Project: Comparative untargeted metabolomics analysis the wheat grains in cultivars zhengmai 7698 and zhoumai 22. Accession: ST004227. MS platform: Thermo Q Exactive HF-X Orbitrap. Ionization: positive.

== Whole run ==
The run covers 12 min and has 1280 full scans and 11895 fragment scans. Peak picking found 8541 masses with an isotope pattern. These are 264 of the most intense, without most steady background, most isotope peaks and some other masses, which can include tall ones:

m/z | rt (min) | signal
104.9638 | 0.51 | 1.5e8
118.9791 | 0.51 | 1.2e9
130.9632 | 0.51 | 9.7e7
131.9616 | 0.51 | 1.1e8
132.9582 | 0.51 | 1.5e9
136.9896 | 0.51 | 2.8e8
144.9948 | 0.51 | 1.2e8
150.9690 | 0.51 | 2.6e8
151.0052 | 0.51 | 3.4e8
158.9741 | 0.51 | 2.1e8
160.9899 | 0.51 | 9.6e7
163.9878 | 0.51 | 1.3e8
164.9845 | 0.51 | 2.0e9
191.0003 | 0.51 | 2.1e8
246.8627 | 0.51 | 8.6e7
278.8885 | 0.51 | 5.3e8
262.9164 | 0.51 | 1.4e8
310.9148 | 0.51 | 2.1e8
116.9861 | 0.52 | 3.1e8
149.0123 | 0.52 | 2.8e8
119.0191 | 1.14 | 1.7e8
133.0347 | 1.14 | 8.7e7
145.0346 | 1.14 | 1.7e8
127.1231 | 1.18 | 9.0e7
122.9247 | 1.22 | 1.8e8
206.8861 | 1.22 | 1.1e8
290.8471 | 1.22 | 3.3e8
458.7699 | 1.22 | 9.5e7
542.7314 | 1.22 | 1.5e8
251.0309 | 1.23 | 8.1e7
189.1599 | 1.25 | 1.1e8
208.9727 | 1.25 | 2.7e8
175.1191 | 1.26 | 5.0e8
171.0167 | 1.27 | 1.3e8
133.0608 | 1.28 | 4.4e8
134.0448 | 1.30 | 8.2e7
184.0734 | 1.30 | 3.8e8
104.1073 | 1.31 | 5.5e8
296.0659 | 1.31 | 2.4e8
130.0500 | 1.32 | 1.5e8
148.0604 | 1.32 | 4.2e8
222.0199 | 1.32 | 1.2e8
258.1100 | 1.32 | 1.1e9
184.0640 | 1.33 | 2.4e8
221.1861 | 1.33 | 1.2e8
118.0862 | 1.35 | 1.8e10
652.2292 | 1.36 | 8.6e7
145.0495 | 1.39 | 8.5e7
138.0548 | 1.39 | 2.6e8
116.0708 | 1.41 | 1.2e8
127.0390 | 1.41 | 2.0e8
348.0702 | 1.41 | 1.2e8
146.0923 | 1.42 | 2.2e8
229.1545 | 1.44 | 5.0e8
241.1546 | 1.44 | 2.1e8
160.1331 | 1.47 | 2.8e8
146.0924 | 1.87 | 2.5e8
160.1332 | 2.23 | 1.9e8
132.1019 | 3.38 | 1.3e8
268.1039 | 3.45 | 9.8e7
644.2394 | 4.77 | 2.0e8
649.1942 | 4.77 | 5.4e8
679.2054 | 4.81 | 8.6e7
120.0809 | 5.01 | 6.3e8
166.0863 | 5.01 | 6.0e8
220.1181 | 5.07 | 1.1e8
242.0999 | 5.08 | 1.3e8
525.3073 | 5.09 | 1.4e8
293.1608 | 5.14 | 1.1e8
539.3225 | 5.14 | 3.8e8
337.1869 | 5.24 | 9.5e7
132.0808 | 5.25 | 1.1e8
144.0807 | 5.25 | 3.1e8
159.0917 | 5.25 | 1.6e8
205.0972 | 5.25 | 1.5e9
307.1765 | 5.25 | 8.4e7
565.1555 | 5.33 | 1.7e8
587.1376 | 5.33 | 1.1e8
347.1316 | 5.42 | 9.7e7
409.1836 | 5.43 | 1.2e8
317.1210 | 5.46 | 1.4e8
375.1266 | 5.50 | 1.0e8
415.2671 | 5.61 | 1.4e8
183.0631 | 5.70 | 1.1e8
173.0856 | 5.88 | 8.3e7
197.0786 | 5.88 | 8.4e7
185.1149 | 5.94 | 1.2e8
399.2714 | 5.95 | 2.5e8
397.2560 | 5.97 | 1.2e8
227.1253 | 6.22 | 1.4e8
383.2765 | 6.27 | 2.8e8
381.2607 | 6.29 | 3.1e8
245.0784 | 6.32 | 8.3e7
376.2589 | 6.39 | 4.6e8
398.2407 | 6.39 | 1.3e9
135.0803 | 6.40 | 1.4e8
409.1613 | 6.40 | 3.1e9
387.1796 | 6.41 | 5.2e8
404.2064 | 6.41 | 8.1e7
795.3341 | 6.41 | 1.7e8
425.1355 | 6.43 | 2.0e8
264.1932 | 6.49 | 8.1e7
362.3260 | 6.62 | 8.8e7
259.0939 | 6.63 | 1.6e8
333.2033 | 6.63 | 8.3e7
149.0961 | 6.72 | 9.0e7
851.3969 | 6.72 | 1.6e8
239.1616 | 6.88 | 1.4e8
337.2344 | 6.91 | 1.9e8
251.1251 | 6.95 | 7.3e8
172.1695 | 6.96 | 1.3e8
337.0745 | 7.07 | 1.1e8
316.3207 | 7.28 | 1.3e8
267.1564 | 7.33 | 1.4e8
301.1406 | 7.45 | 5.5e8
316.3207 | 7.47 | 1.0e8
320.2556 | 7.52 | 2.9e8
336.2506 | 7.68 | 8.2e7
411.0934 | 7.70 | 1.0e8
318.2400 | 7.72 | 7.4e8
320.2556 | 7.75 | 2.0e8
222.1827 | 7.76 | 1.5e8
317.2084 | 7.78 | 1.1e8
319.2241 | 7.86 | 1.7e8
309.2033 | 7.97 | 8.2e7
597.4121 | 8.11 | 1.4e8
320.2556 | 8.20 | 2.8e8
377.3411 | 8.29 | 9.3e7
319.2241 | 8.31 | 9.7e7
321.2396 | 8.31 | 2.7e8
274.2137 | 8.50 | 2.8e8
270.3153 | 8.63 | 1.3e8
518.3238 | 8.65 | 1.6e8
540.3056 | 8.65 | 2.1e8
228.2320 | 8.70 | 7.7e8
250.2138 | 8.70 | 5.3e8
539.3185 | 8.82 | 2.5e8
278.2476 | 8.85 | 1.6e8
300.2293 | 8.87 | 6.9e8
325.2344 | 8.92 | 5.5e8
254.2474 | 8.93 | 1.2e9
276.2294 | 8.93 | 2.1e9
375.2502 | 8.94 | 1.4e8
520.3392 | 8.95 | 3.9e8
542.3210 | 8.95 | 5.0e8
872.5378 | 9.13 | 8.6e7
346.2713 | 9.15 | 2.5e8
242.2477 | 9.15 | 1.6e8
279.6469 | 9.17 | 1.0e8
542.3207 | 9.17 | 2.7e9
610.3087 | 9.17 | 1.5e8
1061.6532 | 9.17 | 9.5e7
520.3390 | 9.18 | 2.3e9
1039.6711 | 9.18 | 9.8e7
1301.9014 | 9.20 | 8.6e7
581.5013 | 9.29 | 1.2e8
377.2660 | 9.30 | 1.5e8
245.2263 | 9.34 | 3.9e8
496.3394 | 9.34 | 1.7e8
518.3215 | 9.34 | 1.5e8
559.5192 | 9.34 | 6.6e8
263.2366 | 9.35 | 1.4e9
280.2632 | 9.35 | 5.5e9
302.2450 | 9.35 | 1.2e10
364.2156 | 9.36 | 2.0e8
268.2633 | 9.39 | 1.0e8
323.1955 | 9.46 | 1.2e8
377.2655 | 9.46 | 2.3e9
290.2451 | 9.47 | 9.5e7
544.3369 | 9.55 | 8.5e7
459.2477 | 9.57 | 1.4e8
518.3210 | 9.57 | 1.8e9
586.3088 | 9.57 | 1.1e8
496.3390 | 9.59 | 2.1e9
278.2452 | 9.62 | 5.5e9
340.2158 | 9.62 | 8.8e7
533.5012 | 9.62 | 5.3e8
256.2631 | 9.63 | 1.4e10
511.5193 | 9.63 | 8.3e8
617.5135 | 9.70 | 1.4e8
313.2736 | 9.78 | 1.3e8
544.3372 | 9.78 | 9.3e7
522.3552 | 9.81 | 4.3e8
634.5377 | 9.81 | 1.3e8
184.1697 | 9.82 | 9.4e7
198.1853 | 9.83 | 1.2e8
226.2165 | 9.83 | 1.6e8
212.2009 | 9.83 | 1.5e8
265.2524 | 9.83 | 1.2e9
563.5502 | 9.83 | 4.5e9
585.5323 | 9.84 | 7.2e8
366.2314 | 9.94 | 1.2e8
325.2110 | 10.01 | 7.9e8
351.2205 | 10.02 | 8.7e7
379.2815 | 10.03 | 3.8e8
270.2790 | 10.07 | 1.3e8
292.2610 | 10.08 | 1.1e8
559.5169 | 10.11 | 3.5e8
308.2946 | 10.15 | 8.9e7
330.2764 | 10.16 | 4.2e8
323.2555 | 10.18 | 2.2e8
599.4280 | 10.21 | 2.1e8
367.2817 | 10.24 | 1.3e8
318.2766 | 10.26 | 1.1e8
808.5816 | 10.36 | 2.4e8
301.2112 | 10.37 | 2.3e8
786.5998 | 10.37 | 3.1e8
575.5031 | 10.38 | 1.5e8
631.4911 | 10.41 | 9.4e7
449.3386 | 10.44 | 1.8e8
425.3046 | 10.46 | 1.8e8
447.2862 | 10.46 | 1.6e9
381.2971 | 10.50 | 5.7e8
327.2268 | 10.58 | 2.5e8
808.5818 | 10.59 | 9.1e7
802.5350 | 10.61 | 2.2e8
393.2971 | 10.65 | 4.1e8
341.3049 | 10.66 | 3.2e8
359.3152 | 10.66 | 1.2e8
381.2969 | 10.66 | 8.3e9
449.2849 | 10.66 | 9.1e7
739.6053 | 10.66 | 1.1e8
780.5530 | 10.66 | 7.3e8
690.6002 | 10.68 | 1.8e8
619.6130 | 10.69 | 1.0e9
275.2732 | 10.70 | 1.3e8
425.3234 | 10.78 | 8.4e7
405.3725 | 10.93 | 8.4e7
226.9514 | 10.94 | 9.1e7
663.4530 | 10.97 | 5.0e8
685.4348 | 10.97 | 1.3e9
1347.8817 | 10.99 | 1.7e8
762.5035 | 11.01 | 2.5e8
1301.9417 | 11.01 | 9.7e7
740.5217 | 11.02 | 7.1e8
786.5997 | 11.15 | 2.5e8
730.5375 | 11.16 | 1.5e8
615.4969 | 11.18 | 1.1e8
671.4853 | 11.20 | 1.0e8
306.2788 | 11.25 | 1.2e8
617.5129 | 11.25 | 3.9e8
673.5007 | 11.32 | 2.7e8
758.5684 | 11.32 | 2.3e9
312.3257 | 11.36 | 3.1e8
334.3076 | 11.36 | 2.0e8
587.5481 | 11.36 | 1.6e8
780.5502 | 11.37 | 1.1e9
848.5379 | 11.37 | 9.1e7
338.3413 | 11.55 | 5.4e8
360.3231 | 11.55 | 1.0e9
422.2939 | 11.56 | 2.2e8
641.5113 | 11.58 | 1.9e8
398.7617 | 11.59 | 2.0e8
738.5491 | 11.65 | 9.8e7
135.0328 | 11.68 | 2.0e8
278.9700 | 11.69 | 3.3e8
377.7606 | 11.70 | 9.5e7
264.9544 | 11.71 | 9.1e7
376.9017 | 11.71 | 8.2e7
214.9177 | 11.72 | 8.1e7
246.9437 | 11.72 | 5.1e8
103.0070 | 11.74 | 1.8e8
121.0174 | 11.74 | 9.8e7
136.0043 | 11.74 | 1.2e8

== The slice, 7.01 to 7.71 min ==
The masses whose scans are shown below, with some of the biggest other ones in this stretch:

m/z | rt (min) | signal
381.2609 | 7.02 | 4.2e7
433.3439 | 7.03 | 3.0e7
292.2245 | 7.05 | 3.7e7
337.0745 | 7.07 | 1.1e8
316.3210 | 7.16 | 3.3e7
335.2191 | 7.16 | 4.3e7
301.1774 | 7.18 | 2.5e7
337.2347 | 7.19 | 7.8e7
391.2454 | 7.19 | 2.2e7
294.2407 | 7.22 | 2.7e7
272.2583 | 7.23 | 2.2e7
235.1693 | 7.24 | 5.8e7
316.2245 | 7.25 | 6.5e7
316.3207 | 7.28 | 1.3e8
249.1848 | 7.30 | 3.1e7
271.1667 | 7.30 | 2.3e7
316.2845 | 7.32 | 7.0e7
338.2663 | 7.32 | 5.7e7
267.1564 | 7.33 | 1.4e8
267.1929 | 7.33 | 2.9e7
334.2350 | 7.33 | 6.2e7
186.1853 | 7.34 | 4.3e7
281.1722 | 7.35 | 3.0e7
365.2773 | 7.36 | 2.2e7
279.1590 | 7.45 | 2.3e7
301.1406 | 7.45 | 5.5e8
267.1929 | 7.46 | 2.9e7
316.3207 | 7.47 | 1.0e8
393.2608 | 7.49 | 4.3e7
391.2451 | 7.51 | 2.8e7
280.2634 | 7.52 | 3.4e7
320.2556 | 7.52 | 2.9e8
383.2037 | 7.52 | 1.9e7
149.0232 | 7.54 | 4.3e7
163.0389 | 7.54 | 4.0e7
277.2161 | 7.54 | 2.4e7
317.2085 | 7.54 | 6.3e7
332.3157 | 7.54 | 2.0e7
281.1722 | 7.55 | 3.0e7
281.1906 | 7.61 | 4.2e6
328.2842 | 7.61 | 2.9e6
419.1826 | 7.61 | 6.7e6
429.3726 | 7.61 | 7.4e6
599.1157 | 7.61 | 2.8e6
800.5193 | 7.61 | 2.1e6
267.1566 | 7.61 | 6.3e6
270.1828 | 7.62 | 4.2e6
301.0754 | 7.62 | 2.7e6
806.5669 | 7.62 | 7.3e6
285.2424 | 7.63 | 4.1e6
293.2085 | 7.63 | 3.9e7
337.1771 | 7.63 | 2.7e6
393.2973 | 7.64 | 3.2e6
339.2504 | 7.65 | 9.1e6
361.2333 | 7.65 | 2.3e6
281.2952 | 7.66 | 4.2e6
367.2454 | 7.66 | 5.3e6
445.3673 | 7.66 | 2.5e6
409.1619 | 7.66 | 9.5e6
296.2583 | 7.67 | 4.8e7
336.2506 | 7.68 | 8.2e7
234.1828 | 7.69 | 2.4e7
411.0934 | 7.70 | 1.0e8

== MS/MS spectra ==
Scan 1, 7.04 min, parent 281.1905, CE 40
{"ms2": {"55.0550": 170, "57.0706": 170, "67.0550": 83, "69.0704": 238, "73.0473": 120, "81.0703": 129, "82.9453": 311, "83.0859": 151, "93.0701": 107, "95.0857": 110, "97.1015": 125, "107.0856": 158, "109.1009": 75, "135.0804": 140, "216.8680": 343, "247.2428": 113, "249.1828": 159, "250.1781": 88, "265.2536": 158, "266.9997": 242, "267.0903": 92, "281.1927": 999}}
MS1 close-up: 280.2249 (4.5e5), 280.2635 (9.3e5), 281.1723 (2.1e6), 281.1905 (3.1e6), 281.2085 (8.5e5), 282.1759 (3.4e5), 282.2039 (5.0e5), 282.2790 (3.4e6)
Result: Small ions: 109.1009 C8H13+, 107.0856 C8H11+, 97.1015 C7H13+, 95.0857 C7H11+, 93.0701 C7H9+, 83.0859 C6H11+, 81.0703 C6H9+, 69.0704 C5H9+, 67.0550 C5H7+, 57.0706 C4H9+, 55.0550 C4H7+. The spectrum may be mixed.

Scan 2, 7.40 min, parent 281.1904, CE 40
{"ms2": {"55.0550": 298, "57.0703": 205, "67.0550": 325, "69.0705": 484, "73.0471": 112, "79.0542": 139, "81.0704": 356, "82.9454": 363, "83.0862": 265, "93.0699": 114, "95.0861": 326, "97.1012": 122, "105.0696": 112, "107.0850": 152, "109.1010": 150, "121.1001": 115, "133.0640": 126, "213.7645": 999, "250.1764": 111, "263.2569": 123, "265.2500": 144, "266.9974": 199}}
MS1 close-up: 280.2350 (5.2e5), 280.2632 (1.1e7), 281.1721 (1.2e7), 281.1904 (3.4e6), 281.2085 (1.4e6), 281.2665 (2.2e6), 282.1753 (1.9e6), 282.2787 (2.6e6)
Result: Small ions: 109.1010 C8H13+, 107.0850 C8H11+, 105.0696 C8H9+, 97.1012 C7H13+, 95.0861 C7H11+, 93.0699 C7H9+, 83.0862 C6H11+, 81.0704 C6H9+, 79.0542 C6H7+, 69.0705 C5H9+, 67.0550 C5H7+, 57.0703 C4H9+, 55.0550 C4H7+. The spectrum may be mixed.

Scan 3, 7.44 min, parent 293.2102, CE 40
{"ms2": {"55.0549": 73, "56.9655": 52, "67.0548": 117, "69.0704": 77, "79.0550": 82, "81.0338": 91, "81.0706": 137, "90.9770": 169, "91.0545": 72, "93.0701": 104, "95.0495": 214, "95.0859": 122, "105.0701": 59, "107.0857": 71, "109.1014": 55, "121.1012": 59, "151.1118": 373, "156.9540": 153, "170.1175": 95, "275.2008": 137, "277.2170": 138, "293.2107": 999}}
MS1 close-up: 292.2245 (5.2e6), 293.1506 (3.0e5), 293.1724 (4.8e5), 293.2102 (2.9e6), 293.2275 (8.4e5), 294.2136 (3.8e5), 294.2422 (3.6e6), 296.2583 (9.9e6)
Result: Composition C18H29O3+; not identified further.
Assigned peaks: 55.0549 C4H7+; 67.0548 C5H7+; 69.0704 C5H9+; 79.0550 C6H7+; 81.0338 C5H5O+; 81.0706 C6H9+; 91.0545 C7H7+; 93.0701 C7H9+; 95.0495 C6H7O+; 95.0859 C7H11+; 105.0701 C8H9+; 107.0857 C8H11+; 109.1014 C8H13+; 121.1012 C9H13+; 151.1118 C10H15O+; 275.2008 C18H27O2+ (loss of H2O); 293.2107 precursor

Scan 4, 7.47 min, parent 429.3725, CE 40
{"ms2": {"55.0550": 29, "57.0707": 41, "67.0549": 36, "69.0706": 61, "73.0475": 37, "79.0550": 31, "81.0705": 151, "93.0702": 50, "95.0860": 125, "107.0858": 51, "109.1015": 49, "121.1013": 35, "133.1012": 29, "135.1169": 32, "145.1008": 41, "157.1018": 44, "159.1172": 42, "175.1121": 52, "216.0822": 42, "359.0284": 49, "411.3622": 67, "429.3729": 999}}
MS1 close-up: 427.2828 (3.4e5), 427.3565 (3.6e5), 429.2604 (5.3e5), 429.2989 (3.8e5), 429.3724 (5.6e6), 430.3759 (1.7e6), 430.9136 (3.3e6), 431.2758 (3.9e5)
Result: Ion C29H49O2+, likely [M+H]+ of C29H48O2; structure open. Class: Steroids and steroid derivatives.
Possible structures for C29H48O2 [M+H]+ (probability): CCC(CCC(C)C1CCC2C3C(=O)C=C4CC(O)CCC4(C)C3CCC12C)C(C)C (46%); Stigmastane-3,6-dione, CCC(CCC(C)C1CCC2C3CC(=O)C4CC(=O)CCC4(C)C3CCC12C)C(C)C (8%); CCC(CCC(C)C1CCC2C3C(C=O)=C4CC(O)CCC4(C)C3CCC12C)C(C)C (4%); CCC(CCC(C)C1CCC2C3C(=O)C(=O)C4CCCCC4(C)C3CCC12C)C(C)C (3%); something else (39%)
Assigned peaks: 55.0550 C4H7+; 57.0707 C4H9+; 67.0549 C5H7+; 69.0706 C5H9+; 79.0550 C6H7+; 81.0705 C6H9+; 93.0702 C7H9+; 95.0860 C7H11+; 107.0858 C8H11+; 109.1015 C8H13+; 121.1013 C9H13+; 133.1012 C10H13+; 135.1169 C10H15+; 145.1008 C11H13+; 157.1018 C12H13+; 159.1172 C12H15+; 175.1121 C12H15O+; 411.3622 C29H47O+ (loss of H2O); 429.3729 precursor

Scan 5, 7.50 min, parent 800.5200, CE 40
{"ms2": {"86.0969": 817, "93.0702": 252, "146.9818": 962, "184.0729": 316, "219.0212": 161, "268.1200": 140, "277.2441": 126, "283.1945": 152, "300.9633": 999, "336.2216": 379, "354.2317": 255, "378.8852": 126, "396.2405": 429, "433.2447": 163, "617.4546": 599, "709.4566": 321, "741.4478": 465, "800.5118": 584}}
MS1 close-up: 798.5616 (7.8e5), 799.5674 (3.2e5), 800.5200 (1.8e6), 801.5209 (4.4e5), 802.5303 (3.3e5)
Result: Neutral losses: C3H9N to 741.4478, C3H9NO2 to 709.4566. Small ions: 93.0702 C7H9+, 86.0969 C5H12N+.

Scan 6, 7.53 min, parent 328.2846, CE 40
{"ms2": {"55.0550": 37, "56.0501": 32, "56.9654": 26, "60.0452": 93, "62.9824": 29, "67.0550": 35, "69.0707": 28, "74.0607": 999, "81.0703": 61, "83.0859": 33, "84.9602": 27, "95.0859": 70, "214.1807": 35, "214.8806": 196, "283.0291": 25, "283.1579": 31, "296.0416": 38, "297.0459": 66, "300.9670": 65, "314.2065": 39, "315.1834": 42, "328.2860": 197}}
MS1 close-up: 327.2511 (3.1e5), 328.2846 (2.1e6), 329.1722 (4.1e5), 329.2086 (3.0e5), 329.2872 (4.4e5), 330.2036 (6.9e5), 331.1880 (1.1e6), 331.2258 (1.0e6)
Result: Composition C19H38NO3+; not identified further.
Assigned peaks: 60.0452 C2H6NO+; 74.0607 C3H8NO+; 81.0703 C6H9+; 95.0859 C7H11+; 328.2860 precursor

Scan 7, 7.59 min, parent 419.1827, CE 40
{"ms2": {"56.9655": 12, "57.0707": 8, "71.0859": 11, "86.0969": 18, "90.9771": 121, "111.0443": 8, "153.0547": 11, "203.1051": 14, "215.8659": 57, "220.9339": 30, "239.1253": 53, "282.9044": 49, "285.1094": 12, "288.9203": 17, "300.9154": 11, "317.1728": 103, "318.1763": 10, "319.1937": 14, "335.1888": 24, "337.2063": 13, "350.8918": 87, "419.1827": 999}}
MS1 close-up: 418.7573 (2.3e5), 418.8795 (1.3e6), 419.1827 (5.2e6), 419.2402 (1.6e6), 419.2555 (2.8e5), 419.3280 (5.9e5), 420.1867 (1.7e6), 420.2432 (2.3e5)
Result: Small ions: 111.0443 C6H7O2+, 86.0969 C5H12N+, 71.0859 C5H11+, 57.0707 C4H9+.

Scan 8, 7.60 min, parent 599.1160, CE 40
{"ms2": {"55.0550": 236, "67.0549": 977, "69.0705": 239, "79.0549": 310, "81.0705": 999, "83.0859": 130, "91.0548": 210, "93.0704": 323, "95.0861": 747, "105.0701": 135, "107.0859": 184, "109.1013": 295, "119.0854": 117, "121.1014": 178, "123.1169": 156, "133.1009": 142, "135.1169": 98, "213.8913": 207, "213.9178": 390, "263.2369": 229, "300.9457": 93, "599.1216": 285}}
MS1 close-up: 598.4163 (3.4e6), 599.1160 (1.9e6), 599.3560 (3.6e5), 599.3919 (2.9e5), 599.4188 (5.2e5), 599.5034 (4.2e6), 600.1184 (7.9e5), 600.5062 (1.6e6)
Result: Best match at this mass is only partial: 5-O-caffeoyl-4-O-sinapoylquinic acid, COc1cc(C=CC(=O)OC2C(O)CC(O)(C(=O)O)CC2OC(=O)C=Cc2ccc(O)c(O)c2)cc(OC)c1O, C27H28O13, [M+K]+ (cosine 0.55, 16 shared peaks). Small ions: 135.1169 C10H15+, 133.1009 C10H13+, 123.1169 C9H15+, 121.1014 C9H13+, 119.0854 C9H11+, 109.1013 C8H13+, 107.0859 C8H11+, 105.0701 C8H9+, 95.0861 C7H11+, 93.0704 C7H9+, 91.0548 C7H7+, 83.0859 C6H11+, 81.0705 C6H9+, 79.0549 C6H7+, 69.0705 C5H9+, 67.0549 C5H7+, 55.0550 C4H7+. Possible markers: 91.0548 (benzyl or tropylium). The spectrum may be mixed.

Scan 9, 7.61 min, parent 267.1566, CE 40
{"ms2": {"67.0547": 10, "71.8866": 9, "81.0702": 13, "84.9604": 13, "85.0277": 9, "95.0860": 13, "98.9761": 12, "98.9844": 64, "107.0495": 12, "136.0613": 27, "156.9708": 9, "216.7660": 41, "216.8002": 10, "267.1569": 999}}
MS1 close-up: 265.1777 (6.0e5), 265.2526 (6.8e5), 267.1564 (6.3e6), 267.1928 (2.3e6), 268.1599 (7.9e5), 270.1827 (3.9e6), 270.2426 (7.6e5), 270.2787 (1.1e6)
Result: Small ions: 95.0860 C7H11+, 81.0702 C6H9+, 67.0547 C5H7+.

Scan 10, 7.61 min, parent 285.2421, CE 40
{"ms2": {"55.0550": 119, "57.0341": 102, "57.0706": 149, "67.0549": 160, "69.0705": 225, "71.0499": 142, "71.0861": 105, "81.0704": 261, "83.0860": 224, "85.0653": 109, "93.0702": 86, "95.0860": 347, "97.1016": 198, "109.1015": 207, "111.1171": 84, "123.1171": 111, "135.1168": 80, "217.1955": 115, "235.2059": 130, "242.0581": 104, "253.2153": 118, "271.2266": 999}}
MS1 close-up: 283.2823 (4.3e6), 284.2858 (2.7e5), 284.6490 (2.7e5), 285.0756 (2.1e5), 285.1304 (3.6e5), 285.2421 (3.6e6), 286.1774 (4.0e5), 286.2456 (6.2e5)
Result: Ion C17H33O3+, likely [M+H]+ of C17H32O3; structure open.
Possible structures for C17H32O3 [M+H]+ (probability): methyl 12-oxohexadecanoate, CCCCC(=O)CCCCCCCCCCC(=O)OC (10%); methyl 11-oxohexadecanoate, CCCCCC(=O)CCCCCCCCCC(=O)OC (3%); something else (87%)
Assigned peaks: 55.0550 C4H7+; 57.0341 C3H5O+; 57.0706 C4H9+; 67.0549 C5H7+; 69.0705 C5H9+; 71.0499 C4H7O+; 71.0861 C5H11+; 81.0704 C6H9+; 83.0860 C6H11+; 85.0653 C5H9O+; 93.0702 C7H9+; 95.0860 C7H11+; 97.1016 C7H13+; 109.1015 C8H13+; 111.1171 C8H15+; 123.1171 C9H15+; 135.1168 C10H15+; 217.1955 C16H25+; 235.2059 C16H27O+; 271.2266 C16H31O3+ (loss of CH2)

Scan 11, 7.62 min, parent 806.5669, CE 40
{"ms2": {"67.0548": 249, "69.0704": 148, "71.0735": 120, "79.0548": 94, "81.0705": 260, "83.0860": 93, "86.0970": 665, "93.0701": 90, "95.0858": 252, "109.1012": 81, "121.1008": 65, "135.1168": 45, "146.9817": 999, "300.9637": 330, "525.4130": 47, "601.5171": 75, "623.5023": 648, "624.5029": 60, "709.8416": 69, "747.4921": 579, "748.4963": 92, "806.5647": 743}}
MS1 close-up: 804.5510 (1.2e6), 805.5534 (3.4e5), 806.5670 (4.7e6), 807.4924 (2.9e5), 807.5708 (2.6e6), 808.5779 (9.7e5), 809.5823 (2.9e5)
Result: Ion C44H82NNaO8P+, likely [M+Na]+ of C44H82NO8P; structure open. Class: Glycerophospholipids.
Assigned peaks: 67.0548 C5H7+; 69.0704 C5H9+; 79.0548 C6H7+; 81.0705 C6H9+; 83.0860 C6H11+; 86.0970 C5H12N+; 93.0701 C7H9+; 95.0858 C7H11+; 109.1012 C8H13+; 121.1008 C9H13+; 135.1168 C10H15+; 146.9817 C2H5NaO4P+; 601.5171 C37H70NaO4+; 747.4921 C41H73NaO8P+ (loss of C3H9N); 806.5647 precursor

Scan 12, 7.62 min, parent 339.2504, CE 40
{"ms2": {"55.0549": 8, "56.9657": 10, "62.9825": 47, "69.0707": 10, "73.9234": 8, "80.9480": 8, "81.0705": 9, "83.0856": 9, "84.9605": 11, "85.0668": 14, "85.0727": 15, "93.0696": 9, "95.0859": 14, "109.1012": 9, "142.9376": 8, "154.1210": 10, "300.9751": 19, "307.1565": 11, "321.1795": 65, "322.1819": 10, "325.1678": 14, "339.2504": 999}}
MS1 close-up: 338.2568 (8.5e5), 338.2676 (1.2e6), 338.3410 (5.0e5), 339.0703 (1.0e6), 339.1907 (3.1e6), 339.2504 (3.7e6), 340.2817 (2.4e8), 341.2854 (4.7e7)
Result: Small ions: 109.1012 C8H13+, 95.0859 C7H11+, 93.0696 C7H9+, 83.0856 C6H11+, 81.0705 C6H9+, 69.0707 C5H9+, 55.0549 C4H7+. The spectrum may be mixed.

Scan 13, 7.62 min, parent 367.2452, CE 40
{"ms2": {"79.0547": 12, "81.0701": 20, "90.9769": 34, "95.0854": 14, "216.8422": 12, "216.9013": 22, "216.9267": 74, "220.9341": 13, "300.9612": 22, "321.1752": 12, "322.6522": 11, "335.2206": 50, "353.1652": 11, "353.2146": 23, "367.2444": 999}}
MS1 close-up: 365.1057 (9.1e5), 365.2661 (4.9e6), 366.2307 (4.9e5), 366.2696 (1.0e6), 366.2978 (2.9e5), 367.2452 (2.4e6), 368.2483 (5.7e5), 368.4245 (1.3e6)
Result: Neutral losses: CH4O to 335.2206. Small ions: 95.0854 C7H11+, 81.0701 C6H9+, 79.0547 C6H7+.

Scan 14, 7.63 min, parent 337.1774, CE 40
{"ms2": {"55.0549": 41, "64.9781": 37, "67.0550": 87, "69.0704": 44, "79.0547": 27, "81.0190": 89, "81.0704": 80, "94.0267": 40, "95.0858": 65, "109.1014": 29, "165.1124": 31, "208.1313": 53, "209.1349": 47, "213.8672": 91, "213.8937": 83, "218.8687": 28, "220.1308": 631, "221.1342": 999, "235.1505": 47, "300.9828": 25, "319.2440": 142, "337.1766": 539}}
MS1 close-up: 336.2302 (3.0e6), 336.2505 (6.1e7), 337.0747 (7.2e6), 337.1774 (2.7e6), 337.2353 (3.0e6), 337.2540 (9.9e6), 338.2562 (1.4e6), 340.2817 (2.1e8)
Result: Best ion formula, uncertain: C20H26NaO3+. Another ion of the same compound would help confirm this. The spectrum may be mixed.

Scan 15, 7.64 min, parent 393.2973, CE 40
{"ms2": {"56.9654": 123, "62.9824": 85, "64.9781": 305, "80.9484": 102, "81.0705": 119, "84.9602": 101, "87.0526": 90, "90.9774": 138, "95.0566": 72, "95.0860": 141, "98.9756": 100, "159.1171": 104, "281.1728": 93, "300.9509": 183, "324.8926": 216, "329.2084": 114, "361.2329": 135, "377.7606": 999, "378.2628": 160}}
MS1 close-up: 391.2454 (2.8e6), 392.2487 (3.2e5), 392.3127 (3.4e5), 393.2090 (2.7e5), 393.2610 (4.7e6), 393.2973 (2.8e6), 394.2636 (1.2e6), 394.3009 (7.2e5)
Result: Best ion formula, uncertain: C22H42NaO4+. The call may need more than this one scan. The spectrum may be mixed.

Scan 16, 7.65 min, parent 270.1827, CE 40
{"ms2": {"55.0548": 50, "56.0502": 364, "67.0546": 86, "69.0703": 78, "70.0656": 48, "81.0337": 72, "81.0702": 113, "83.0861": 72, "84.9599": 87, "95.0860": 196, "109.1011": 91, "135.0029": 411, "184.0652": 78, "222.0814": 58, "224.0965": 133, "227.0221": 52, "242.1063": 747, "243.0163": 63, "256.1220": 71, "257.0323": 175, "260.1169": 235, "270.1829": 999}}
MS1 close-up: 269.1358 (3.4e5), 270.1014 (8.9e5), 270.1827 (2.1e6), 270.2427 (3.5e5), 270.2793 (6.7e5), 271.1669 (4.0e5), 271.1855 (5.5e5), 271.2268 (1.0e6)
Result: Composition C16H25NNaO+; not identified further. Another ion of the same compound would help confirm this.

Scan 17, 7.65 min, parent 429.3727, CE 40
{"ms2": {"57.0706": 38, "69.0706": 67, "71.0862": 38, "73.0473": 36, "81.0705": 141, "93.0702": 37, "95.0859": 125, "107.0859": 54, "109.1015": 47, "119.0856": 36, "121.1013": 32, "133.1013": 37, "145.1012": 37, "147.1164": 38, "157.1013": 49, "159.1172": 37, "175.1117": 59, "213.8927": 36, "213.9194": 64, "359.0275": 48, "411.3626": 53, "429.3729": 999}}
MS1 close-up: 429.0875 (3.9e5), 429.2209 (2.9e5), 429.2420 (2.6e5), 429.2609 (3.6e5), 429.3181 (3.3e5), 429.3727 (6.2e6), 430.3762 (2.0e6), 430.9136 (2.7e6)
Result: Composition C29H49O2+; not identified further. Class: Steroids and steroid derivatives.
Assigned peaks: 57.0706 C4H9+; 69.0706 C5H9+; 71.0862 C5H11+; 81.0705 C6H9+; 93.0702 C7H9+; 95.0859 C7H11+; 107.0859 C8H11+; 109.1015 C8H13+; 119.0856 C9H11+; 121.1013 C9H13+; 133.1013 C10H13+; 145.1012 C11H13+; 147.1164 C11H15+; 157.1013 C12H13+; 159.1172 C12H15+; 175.1117 C12H15O+; 411.3626 C29H47O+ (loss of H2O); 429.3729 precursor

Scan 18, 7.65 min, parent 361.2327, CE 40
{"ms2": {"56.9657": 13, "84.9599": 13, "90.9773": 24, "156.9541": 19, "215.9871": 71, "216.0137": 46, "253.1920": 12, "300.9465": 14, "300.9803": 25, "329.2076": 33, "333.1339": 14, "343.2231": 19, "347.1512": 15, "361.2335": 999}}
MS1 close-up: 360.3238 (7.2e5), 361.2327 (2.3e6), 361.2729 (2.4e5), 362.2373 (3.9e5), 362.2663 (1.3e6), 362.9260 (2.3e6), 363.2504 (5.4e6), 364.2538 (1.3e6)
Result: Neutral losses: H2O to 343.2231, CH4O to 329.2076.

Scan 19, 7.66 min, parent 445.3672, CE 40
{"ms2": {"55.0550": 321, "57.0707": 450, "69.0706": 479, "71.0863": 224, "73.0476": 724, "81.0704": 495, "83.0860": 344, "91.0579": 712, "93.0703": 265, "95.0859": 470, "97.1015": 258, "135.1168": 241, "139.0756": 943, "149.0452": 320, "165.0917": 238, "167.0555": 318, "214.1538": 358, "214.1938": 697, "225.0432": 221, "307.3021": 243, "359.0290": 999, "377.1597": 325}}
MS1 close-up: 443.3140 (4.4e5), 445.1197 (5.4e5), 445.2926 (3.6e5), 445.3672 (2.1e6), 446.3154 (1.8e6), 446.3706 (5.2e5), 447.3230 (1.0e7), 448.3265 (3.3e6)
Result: Small ions: 135.1168 C10H15+, 97.1015 C7H13+, 95.0859 C7H11+, 93.0703 C7H9+, 83.0860 C6H11+, 81.0704 C6H9+, 71.0863 C5H11+, 69.0706 C5H9+, 57.0707 C4H9+, 55.0550 C4H7+.

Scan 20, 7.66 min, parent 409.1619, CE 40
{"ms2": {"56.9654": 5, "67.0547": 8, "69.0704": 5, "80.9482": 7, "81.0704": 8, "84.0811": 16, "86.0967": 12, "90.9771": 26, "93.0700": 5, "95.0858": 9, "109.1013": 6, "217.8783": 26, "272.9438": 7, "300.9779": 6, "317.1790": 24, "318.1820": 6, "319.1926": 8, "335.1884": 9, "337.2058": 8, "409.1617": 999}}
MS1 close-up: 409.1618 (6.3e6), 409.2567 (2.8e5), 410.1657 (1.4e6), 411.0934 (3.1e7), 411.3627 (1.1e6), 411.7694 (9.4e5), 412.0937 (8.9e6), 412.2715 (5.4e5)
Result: Small ions: 109.1013 C8H13+, 95.0858 C7H11+, 93.0700 C7H9+, 86.0967 C5H12N+, 84.0811 C5H10N+, 81.0704 C6H9+, 69.0704 C5H9+, 67.0547 C5H7+. Possible markers: 86.0967 (leucine or isoleucine immonium), 84.0811 (lysine or pipecolate immonium).

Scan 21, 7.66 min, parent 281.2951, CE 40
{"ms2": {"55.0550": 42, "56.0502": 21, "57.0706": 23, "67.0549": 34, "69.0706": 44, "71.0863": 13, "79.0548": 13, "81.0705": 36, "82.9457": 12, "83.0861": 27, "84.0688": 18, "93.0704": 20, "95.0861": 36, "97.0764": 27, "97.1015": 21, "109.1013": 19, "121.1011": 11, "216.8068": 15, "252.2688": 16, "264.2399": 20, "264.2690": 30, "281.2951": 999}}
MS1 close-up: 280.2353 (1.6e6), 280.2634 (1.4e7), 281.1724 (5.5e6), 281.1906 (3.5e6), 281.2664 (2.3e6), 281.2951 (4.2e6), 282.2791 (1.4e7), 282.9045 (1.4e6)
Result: Best ion formula, uncertain: C18H37N2+. Another ion of the same compound would help confirm this. The spectrum may be mixed.
Assigned peaks: 55.0550 C4H7+; 56.0502 C3H6N+; 57.0706 C4H9+; 67.0549 C5H7+; 69.0706 C5H9+; 71.0863 C5H11+; 79.0548 C6H7+; 81.0705 C6H9+; 83.0861 C6H11+; 93.0704 C7H9+; 95.0861 C7H11+; 97.0764 C5H9N2+; 97.1015 C7H13+; 109.1013 C8H13+; 121.1011 C9H13+; 252.2688 C17H34N+ (loss of CH3N); 264.2690 C18H34N+ (loss of NH3); 281.2951 precursor

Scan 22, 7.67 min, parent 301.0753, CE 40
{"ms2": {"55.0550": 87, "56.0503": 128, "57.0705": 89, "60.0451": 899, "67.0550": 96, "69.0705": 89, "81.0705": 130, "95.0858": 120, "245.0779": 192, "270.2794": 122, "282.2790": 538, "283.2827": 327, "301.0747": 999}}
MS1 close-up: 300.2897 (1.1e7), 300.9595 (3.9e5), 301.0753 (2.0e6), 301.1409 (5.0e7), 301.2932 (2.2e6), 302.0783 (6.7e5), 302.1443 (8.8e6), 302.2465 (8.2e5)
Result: Small ions: 95.0858 C7H11+, 81.0705 C6H9+, 69.0705 C5H9+, 67.0550 C5H7+, 60.0451 C2H6NO+, 57.0705 C4H9+, 56.0503 C3H6N+, 55.0550 C4H7+. The spectrum may be mixed.

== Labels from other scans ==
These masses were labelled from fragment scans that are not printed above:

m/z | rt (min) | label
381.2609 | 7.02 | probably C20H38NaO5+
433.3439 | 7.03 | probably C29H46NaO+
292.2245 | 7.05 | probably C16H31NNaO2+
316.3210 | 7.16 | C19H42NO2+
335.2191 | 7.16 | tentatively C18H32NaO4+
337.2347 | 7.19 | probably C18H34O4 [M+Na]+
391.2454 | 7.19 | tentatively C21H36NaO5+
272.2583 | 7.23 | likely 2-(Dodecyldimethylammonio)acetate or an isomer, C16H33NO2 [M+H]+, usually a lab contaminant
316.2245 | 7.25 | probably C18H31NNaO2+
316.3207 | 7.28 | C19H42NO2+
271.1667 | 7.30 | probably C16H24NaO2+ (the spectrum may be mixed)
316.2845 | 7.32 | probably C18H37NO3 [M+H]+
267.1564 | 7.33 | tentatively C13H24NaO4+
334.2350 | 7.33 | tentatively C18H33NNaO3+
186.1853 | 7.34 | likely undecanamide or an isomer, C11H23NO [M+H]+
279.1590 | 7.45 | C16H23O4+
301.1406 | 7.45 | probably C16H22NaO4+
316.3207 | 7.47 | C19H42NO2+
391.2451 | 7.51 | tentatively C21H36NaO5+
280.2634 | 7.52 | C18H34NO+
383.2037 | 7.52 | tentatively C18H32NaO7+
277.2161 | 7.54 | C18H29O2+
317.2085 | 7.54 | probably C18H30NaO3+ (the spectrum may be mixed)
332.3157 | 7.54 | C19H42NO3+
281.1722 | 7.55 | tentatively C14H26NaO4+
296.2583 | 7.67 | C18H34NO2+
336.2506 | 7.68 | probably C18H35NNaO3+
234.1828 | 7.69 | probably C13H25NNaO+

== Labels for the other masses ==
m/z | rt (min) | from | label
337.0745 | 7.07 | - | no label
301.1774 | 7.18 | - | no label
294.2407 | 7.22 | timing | probably [M+Na]+ of the molecule that gives 272.2583 (likely 2-(Dodecyldimethylammonio)acetate or an isomer), usually a lab contaminant
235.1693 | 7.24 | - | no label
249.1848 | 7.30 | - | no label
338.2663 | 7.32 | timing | probably [M+Na]+ of the molecule that gives 316.2845 (C18H37NO3)
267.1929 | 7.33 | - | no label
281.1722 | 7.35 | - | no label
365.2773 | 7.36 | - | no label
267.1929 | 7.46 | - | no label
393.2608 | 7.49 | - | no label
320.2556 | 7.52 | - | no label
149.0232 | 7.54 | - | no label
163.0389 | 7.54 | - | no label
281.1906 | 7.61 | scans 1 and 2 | no label
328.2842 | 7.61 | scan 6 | C19H38NO3+
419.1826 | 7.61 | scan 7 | no label
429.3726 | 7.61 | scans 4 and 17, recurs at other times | probably C29H48O2 [M+H]+ (perhaps background, or a peak's tail)
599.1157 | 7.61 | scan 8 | no label
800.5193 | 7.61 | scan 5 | no label
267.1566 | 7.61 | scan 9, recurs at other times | no label (perhaps background, or a peak's tail)
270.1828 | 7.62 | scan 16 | probably C16H25NNaO+
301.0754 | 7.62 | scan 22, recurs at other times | no label (perhaps background, or a peak's tail)
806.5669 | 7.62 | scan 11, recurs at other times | probably C44H82NO8P [M+Na]+ (perhaps background, or a peak's tail)
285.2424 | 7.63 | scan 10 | probably C17H32O3 [M+H]+
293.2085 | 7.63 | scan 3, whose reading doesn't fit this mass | no label
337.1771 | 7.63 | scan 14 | tentatively C20H26NaO3+ (the spectrum may be mixed)
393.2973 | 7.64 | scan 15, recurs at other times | tentatively C22H42NaO4+ (the spectrum may be mixed) (perhaps background, or a peak's tail)
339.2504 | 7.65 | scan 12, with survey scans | probably an isotope peak of 336.2506
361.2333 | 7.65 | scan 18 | no label
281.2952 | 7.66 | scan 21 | tentatively C18H37N2+ (the spectrum may be mixed)
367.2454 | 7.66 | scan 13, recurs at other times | no label (perhaps background, or a peak's tail)
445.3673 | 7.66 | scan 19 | no label
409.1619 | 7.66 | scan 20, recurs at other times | no label (perhaps background, or a peak's tail)
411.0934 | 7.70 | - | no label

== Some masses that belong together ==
- At 7.23 min, 2 masses probably come from one molecule, likely 2-(Dodecyldimethylammonio)acetate or an isomer (C16H33NO2), usually a lab contaminant: 272.2583 [M+H]+ and 294.2407 [M+Na]+.
- At 7.32 min, 2 masses probably come from one molecule, C18H37NO3: 316.2845 [M+H]+ and 338.2663 [M+Na]+.